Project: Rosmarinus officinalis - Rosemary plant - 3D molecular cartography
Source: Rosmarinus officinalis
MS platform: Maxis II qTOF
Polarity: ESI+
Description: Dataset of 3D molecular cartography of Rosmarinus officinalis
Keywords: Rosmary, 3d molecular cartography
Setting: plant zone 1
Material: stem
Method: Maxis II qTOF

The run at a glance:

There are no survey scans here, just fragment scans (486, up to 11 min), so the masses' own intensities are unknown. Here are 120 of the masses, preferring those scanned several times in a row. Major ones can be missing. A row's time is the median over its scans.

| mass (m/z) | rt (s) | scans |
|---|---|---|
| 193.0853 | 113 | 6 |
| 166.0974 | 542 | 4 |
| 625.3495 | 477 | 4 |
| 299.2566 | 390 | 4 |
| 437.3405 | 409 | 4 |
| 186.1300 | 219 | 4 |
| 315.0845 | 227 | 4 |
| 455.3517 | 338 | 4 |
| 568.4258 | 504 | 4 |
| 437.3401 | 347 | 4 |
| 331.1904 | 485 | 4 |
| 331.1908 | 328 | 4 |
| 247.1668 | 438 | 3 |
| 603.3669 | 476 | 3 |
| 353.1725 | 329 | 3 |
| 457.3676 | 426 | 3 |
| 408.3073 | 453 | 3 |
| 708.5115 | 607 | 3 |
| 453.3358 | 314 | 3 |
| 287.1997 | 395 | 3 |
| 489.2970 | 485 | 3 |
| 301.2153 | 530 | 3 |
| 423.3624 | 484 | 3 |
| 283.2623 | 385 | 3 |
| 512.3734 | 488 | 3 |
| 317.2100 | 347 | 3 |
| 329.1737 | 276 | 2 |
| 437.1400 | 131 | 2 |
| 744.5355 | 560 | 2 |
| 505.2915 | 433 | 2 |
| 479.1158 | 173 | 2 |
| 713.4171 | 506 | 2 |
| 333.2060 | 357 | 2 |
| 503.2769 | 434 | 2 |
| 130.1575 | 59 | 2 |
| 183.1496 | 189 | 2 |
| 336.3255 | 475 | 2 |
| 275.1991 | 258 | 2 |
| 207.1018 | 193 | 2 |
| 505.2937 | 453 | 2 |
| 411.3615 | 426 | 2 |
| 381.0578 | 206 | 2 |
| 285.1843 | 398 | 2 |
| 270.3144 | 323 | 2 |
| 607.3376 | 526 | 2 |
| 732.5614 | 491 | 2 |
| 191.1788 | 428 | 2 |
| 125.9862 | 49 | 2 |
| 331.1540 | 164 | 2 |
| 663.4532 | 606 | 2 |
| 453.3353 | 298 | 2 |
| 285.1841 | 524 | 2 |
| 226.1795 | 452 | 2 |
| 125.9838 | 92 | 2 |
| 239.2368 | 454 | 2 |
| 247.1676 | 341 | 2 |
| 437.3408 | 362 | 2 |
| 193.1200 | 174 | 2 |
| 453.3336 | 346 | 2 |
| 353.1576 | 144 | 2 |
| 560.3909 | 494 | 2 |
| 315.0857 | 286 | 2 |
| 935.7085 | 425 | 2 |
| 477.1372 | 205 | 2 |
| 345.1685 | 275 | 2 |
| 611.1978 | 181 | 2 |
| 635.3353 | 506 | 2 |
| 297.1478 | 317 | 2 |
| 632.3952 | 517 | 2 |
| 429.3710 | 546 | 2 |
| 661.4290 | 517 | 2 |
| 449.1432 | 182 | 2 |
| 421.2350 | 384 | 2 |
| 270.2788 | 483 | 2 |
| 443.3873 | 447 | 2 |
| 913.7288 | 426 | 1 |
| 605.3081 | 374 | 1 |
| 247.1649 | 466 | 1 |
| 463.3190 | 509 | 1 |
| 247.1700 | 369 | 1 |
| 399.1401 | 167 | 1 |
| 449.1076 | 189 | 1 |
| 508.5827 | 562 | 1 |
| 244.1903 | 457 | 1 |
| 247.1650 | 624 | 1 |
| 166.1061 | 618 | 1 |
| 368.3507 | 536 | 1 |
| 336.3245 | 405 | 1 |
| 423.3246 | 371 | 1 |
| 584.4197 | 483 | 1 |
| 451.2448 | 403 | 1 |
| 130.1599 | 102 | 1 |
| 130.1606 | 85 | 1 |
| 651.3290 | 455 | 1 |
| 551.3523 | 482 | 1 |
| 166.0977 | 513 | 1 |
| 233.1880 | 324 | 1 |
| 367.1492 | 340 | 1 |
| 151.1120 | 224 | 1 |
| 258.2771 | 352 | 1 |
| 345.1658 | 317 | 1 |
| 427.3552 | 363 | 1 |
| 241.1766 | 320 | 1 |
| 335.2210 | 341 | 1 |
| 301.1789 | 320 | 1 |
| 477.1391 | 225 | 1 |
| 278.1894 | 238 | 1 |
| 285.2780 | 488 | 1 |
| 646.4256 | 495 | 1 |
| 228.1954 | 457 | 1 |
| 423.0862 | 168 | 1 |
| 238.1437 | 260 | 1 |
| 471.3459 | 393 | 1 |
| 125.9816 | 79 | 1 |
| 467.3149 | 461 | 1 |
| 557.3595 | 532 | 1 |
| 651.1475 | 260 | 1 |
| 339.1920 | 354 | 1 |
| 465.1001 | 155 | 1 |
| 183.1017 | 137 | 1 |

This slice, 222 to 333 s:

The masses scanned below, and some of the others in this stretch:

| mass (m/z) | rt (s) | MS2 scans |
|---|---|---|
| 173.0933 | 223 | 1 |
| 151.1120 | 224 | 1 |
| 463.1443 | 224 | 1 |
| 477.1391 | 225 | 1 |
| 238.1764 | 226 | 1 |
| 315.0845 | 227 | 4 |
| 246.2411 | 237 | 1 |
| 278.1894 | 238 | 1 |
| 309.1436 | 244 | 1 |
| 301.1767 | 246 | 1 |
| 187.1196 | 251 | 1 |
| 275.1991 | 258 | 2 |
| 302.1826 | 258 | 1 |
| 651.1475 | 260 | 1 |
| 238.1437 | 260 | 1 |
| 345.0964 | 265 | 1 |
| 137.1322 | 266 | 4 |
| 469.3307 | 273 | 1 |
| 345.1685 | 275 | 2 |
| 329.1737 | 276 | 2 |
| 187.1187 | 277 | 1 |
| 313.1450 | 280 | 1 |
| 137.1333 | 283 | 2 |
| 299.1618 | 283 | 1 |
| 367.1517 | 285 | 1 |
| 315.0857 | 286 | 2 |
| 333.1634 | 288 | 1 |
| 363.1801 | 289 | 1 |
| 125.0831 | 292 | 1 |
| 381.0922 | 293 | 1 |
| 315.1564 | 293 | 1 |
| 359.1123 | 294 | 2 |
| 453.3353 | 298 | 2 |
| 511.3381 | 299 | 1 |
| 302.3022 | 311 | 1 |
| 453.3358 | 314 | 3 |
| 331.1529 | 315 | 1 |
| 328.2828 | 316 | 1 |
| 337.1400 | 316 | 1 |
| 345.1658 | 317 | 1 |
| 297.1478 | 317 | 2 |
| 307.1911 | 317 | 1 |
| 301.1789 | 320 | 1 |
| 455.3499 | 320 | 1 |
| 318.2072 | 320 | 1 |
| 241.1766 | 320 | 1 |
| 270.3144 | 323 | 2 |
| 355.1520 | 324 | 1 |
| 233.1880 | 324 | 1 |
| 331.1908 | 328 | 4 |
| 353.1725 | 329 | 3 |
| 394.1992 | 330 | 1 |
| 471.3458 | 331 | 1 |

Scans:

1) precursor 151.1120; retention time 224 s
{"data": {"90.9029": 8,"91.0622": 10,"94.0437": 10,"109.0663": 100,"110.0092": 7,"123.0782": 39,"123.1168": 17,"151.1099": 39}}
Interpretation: Ion C10H15O+, likely [M+H]+ of C10H14O; structure open. Much of the strong signal is not assigned to this ion.

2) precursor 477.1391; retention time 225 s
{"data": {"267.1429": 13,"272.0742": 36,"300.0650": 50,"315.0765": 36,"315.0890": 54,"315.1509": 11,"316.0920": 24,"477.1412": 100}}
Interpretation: Ion formula C23H25O11+; adduct and structure open.

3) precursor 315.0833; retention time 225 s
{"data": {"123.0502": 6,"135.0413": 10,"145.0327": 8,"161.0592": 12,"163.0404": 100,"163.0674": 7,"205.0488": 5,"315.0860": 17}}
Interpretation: Tentative composition C17H15O6+. This scan alone may not settle the call.

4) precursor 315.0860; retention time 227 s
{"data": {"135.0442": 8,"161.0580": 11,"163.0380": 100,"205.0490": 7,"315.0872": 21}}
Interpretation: Ion formula C17H15O6+; adduct and structure open. Possibly formed in the source.
Annotated peaks: m/z 135.0442 C8H7O2+ loss of C9H8O4; m/z 161.0580 C10H9O2+ loss of C7H6O4; m/z 163.0380 C9H7O3+ loss of C8H8O3; m/z 205.0490 C11H9O4+ loss of C6H6O2; m/z 315.0872 C17H15O6+ (precursor)

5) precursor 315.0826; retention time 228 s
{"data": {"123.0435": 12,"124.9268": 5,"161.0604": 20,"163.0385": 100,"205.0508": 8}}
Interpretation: No confident match or formula.

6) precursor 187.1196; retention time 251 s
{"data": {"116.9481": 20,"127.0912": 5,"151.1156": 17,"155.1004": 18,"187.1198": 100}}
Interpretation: Tentative composition C10H16N2Na+. This ion alone may not settle the call.

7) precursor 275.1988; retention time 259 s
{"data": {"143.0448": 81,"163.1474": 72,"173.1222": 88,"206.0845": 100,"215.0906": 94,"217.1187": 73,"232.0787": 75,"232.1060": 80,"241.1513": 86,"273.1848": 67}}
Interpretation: Tentative composition C16H28NaO2+. This ion alone may not settle the call. Much of the strong signal is not assigned to this ion.

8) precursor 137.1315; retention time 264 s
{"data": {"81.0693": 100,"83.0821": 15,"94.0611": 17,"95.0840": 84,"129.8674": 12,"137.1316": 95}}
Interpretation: Ion formula C10H17+; adduct and structure open.
Annotated peaks: m/z 81.0693 C6H9+ loss of C4H8; m/z 95.0840 C7H11+ loss of C3H6; m/z 137.1316 C10H17+ (precursor)

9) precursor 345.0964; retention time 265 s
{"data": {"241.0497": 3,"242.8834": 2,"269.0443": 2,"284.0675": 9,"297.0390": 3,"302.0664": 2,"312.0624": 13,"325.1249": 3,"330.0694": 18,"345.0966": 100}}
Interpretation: Ion C18H17O7+, likely [M+H]+ of C18H16O7; structure open.

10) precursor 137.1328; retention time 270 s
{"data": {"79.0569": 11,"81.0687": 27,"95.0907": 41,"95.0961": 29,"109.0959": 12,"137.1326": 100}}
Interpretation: Ion formula C10H17+; adduct and structure open.

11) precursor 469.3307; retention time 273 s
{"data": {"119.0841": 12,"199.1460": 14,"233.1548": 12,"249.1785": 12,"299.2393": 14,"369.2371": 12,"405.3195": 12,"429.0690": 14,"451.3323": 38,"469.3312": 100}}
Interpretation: Ion formula C30H45O4+; adduct and structure open. This scan alone may not settle the call.

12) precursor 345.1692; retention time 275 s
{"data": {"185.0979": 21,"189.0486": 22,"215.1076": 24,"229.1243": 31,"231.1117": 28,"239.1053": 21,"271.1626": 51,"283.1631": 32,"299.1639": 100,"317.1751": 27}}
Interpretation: Ion formula C20H25O5+; adduct and structure open.

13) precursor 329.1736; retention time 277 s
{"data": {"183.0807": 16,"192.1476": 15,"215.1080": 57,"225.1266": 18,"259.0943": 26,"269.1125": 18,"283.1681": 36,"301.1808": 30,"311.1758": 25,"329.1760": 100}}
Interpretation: Ion formula C20H25O4+; adduct and structure open.

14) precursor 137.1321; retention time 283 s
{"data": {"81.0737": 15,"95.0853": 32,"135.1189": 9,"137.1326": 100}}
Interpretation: Ion formula C10H17+; adduct and structure open.
Annotated peaks: m/z 95.0853 C7H11+ loss of C3H6; m/z 137.1326 C10H17+ (precursor)

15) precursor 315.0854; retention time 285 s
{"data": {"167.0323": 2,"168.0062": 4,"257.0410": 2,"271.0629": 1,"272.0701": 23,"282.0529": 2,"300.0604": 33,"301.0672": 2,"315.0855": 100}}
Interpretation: Tentative composition C17H15O6+. This scan alone may not settle the call.
Annotated peaks: m/z 167.0323 C8H7O4+ loss of C9H8O2; m/z 300.0604 C16H12O6+•; m/z 315.0855 C17H15O6+ (precursor)

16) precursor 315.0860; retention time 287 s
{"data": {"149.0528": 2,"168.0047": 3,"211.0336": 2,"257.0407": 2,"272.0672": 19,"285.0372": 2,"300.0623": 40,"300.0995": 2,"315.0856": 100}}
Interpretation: Tentative composition C17H15O6+. This scan alone may not settle the call.
Annotated peaks: m/z 272.0672 C15H12O5+•; m/z 285.0372 C15H9O6+ loss of C2H6; m/z 300.0623 C16H12O6+•; m/z 315.0856 C17H15O6+ (precursor)

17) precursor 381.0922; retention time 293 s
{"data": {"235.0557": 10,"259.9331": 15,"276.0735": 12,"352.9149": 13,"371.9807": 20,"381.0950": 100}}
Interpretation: Tentative composition C19H18NaO7+. This ion alone may not settle the call.

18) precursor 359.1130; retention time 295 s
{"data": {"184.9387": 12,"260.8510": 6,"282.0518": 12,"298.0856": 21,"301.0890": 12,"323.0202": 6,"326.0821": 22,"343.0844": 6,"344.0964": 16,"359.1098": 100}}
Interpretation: Tentative composition C19H19O7+.

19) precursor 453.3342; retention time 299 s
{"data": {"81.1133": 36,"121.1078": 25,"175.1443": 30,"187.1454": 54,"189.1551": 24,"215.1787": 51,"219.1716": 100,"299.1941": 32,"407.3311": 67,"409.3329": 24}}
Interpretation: Tentative composition C30H45O3+. This scan alone may not settle the call. Much of the strong signal is not assigned to this ion.

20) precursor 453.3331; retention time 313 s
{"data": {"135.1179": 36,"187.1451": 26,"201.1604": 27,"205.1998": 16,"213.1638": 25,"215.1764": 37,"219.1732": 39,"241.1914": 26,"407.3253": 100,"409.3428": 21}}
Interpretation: Precursor loses CO2 to 409.3428, CH2O2 to 407.3253.

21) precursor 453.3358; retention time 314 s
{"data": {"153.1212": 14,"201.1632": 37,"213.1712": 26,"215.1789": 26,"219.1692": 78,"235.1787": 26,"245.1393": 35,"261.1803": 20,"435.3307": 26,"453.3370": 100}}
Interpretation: Ion formula C30H45O3+; adduct and structure open. This scan alone may not settle the call. Much of the strong signal is not assigned to this ion.

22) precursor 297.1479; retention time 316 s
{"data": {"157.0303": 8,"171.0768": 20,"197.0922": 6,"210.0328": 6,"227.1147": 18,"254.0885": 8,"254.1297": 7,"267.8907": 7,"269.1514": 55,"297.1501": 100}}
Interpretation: Tentative composition C19H21O3+. This scan alone may not settle the call.

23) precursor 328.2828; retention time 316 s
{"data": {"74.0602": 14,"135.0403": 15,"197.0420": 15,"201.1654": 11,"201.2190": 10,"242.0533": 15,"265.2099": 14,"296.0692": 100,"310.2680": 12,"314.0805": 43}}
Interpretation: Tentative composition C19H38NO3+. This scan alone may not settle the call. Much of the strong signal is not assigned to this ion.

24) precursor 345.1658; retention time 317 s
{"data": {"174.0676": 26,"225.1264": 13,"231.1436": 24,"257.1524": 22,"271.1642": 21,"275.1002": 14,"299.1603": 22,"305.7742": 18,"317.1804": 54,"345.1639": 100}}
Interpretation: Precursor loses CH2O2 to 299.1603, C2H2O3 to 271.1642.

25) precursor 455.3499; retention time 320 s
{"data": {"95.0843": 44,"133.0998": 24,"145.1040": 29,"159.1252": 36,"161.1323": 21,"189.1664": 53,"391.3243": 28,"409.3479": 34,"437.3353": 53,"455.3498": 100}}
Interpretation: Ion formula C30H47O3+; adduct and structure open.

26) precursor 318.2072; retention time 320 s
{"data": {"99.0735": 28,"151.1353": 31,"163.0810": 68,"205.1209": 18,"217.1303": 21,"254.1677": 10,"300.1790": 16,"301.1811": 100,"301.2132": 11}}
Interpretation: Tentative composition C19H28NO3+.
Annotated peaks: m/z 205.1209 C13H17O2+ loss of C6H11NO; m/z 301.1811 C19H25O3+ loss of NH3

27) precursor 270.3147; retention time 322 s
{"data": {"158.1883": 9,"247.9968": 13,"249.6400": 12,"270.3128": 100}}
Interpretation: Ion formula C18H40N+; adduct and structure open. This scan alone may not settle the call.

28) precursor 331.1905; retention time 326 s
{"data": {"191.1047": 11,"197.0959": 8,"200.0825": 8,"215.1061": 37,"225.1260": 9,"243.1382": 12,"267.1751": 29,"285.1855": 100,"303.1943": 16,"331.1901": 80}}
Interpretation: [M+H]+ of carnosol (C20H26O4); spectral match. CC(C)c1cc2c(c(O)c1O)C13CCCC(C)(C)C1CC2OC3=O. (Lipids and lipid-like molecules / Prenol lipids).
Annotated peaks: m/z 191.1047 C12H15O2+ loss of C8H12O2; m/z 197.0959 C14H13O+ loss of C6H14O3; m/z 215.1061 C14H15O2+ loss of C6H12O2; m/z 225.1260 C16H17O+ loss of C4H10O3; m/z 243.1382 C16H19O2+ loss of C4H8O2; m/z 267.1751 C19H23O+ loss of CH2O2 + H2O; m/z 285.1855 C19H25O2+ loss of CH2O2; m/z 303.1943 C19H27O3+ loss of CO; m/z 331.1901 C20H27O4+ (precursor)

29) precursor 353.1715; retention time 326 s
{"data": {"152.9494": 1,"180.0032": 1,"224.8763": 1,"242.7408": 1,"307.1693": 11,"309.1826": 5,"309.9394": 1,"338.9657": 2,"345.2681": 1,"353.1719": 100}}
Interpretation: Elutes with scan 28, and the two masses fit one molecule, C20H26O4, as [M+H]+ there and [M+Na]+ here. The ion is then C20H26NaO4+.

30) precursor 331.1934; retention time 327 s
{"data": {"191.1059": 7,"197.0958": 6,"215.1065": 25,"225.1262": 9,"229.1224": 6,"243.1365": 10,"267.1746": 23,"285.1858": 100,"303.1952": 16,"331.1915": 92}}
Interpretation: [M+H]+ of C20H26O4; a weak lead is Carnosol, CC(C)c1cc2c(c(O)c1O)C13CCCC(C)(C)C1CC2OC3=O or something close to it.
Possible structures for C20H26O4 [M+H]+ (probability): Carnosol, CC(C)c1cc2c(c(O)c1O)C13CCCC(C)(C)C1CC2OC3=O, p=27%; CC(C)c1cc(O)c2c(c1O)C1CC3C(C)(C)CCCC23C(=O)O1, p=6%; CC(C)c1cc2c(c(O)c1O)C1C3CCC(C)(C)C1CC2OC3=O, p=5%; CC(C)c1cc2c(c(O)c1O)C1(C(=O)O)CCCC3(C)CC31CC2, p=4%; other, p=58%
Annotated peaks: m/z 191.1059 C12H15O2+ loss of C8H12O2; m/z 197.0958 C14H13O+ loss of C6H14O3; m/z 215.1065 C14H15O2+ loss of C6H12O2; m/z 225.1262 C16H17O+ loss of C4H10O3; m/z 229.1224 C15H17O2+ loss of C5H10O2; m/z 243.1365 C16H19O2+ loss of C4H8O2; m/z 267.1746 C19H23O+ loss of CH2O2 + H2O; m/z 285.1858 C19H25O2+ loss of CH2O2; m/z 303.1952 C19H27O3+ loss of CO; m/z 331.1915 C20H27O4+ (precursor)

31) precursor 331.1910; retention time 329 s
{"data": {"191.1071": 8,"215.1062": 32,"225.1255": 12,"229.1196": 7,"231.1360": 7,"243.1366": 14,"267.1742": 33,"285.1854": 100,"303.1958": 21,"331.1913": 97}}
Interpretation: C20H26O4, seen as [M+H]+. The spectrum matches carnosol, CC(C)c1cc2c(c(O)c1O)C13CCCC(C)(C)C1CC2OC3=O (MSI level 2). Compound class: Lipids and lipid-like molecules > Prenol lipids.
Annotated peaks: m/z 191.1071 C12H15O2+ loss of C8H12O2; m/z 215.1062 C14H15O2+ loss of C6H12O2; m/z 225.1255 C16H17O+ loss of C4H10O3; m/z 243.1366 C16H19O2+ loss of C4H8O2; m/z 267.1742 C19H23O+ loss of CH2O2 + H2O; m/z 285.1854 C19H25O2+ loss of CH2O2; m/z 303.1958 C19H27O3+ loss of CO; m/z 331.1913 C20H27O4+ (precursor)

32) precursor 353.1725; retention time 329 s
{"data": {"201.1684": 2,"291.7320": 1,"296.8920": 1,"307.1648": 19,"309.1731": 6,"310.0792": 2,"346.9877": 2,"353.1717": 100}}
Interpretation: Comes out with scan 28, and the two masses fit one molecule, C20H26O4, as [M+H]+ there and [M+Na]+ here. So this ion is probably C20H26NaO4+.
Annotated peaks: m/z 307.1648 C19H24NaO2+ loss of CH2O2; m/z 353.1717 C20H26NaO4+ (precursor)

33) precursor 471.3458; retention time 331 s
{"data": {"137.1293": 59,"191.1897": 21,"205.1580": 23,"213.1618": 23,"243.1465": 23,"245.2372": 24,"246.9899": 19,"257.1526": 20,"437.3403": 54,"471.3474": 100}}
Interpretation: Tentative composition C30H47O4+. This scan alone may not settle the call.

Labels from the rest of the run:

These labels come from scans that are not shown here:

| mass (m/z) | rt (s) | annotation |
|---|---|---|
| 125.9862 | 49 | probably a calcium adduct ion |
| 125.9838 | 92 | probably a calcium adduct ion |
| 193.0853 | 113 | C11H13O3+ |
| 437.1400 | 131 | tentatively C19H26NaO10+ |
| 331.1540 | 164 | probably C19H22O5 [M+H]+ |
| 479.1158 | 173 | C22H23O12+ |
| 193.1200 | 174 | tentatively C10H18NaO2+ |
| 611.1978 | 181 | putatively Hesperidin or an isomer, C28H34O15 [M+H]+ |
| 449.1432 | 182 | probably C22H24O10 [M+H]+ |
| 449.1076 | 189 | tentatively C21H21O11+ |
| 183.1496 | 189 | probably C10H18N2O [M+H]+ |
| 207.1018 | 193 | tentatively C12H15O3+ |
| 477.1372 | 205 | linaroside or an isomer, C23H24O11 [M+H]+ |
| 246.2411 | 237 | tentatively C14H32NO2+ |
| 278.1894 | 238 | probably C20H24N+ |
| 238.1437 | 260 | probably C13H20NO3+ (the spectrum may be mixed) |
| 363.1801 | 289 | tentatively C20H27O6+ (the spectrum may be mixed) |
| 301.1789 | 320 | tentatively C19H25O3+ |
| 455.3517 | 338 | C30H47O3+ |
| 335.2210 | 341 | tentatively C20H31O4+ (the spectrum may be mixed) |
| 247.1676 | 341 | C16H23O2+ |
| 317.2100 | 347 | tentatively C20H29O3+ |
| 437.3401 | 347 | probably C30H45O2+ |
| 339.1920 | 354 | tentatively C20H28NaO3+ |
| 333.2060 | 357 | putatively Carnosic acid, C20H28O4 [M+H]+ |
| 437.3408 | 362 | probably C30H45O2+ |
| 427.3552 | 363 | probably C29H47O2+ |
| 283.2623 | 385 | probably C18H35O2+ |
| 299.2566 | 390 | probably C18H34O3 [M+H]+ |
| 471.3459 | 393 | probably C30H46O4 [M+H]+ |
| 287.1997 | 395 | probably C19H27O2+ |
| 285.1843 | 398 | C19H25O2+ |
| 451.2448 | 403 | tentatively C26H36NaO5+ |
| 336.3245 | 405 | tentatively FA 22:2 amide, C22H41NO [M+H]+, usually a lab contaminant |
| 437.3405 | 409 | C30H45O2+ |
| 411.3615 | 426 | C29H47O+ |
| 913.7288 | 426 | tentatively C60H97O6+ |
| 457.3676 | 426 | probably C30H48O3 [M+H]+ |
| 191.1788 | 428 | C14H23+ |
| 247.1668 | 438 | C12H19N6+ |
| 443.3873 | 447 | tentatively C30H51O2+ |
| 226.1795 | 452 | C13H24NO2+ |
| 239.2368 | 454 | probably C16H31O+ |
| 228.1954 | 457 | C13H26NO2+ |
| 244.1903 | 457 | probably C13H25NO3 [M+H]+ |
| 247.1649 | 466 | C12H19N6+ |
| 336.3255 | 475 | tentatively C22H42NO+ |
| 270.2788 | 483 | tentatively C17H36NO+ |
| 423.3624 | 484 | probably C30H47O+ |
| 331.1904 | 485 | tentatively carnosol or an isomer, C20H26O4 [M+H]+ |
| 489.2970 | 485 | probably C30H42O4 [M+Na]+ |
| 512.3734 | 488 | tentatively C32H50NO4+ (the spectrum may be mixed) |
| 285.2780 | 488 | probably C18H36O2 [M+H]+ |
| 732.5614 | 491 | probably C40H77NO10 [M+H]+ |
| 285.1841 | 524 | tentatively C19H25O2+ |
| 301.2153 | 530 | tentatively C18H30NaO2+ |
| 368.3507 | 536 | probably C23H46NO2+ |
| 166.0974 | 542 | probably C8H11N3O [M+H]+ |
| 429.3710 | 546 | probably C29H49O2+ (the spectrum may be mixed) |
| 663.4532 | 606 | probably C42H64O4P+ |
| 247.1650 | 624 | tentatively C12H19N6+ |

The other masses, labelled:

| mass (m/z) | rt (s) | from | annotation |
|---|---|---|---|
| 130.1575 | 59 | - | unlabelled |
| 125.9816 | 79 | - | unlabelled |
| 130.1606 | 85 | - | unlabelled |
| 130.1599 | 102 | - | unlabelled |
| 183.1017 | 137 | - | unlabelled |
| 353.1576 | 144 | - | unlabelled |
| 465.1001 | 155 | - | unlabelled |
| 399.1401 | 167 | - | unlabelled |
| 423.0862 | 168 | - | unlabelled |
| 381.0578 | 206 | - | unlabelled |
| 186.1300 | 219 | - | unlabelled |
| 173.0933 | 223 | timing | probably [M+Na]+ of the molecule that gives 151.1120 (C10H14O) |
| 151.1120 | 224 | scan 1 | probably C10H14O [M+H]+ (the spectrum may be mixed) |
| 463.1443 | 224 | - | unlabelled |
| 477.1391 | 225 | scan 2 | probably C23H25O11+ |
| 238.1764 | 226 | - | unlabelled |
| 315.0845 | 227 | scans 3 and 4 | tentatively C17H15O6+ |
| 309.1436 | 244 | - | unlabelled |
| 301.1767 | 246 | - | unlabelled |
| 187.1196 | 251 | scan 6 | tentatively C10H16N2Na+ |
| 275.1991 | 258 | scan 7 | tentatively C16H28NaO2+ (the spectrum may be mixed) |
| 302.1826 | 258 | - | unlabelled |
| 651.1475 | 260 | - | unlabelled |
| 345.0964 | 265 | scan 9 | probably C18H16O7 [M+H]+ |
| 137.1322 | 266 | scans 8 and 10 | C10H17+ |
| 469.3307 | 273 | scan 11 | probably C30H45O4+ |
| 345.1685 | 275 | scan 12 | probably C20H25O5+ |
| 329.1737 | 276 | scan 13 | probably C20H25O4+ |
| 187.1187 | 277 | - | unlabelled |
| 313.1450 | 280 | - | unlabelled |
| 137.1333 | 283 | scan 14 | C10H17+ |
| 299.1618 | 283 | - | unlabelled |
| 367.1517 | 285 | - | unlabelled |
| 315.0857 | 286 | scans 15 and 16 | tentatively C17H15O6+ |
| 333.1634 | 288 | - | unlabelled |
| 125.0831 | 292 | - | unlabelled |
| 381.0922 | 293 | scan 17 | tentatively C19H18NaO7+ |
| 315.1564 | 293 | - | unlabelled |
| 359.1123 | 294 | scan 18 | tentatively C19H19O7+ |
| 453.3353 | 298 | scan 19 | tentatively C30H45O3+ (the spectrum may be mixed) |
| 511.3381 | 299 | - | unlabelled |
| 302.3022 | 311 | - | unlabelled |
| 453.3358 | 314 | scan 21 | probably C30H45O3+ (the spectrum may be mixed) |
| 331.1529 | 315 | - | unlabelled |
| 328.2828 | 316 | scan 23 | tentatively C19H38NO3+ (the spectrum may be mixed) |
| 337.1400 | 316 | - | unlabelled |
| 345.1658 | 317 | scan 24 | unlabelled |
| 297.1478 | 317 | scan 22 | tentatively C19H21O3+ |
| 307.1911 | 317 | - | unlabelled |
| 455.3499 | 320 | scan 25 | probably C30H47O3+ |
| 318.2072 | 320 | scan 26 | tentatively C19H28NO3+ |
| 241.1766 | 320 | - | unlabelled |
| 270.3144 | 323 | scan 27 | probably C18H40N+ |
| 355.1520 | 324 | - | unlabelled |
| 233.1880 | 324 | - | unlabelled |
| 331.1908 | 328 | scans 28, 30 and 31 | putatively carnosol, C20H26O4 [M+H]+ |
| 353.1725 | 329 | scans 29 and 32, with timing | probably [M+Na]+ of the molecule that gives 331.1908 (putatively carnosol) |
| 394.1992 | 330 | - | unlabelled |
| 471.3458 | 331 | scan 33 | tentatively C30H47O4+ |
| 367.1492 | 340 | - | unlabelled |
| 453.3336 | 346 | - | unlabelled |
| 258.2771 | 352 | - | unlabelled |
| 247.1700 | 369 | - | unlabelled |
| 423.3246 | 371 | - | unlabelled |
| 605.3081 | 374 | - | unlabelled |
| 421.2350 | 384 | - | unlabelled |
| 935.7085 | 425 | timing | probably [2M+Na]+ of the molecule that gives 457.3676 (C30H48O3) |
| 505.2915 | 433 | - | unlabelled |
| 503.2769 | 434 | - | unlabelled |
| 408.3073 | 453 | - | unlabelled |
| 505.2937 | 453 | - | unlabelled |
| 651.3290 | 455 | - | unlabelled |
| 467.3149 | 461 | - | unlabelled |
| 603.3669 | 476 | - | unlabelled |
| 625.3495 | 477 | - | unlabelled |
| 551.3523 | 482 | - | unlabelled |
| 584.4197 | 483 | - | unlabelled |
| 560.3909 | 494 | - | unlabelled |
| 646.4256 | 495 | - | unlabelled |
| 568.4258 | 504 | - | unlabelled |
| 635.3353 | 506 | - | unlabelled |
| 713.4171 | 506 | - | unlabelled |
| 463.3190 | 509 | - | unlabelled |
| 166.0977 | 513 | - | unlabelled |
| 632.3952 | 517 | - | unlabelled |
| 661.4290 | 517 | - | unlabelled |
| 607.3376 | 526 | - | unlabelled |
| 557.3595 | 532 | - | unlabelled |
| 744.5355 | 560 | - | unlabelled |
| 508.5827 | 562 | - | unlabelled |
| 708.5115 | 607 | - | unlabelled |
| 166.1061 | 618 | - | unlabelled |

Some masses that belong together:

- At 224 s, 2 masses probably come from one molecule, C10H14O: 151.1120 [M+H]+ and 173.0933 [M+Na]+.
- At 328 s, 2 masses probably come from one molecule, putatively carnosol (C20H26O4): 331.1908 [M+H]+ and 353.1725 [M+Na]+.
- At 426 s, 2 masses probably come from one molecule, C30H48O3: 457.3676 [M+H]+ and 935.7085 [2M+Na]+.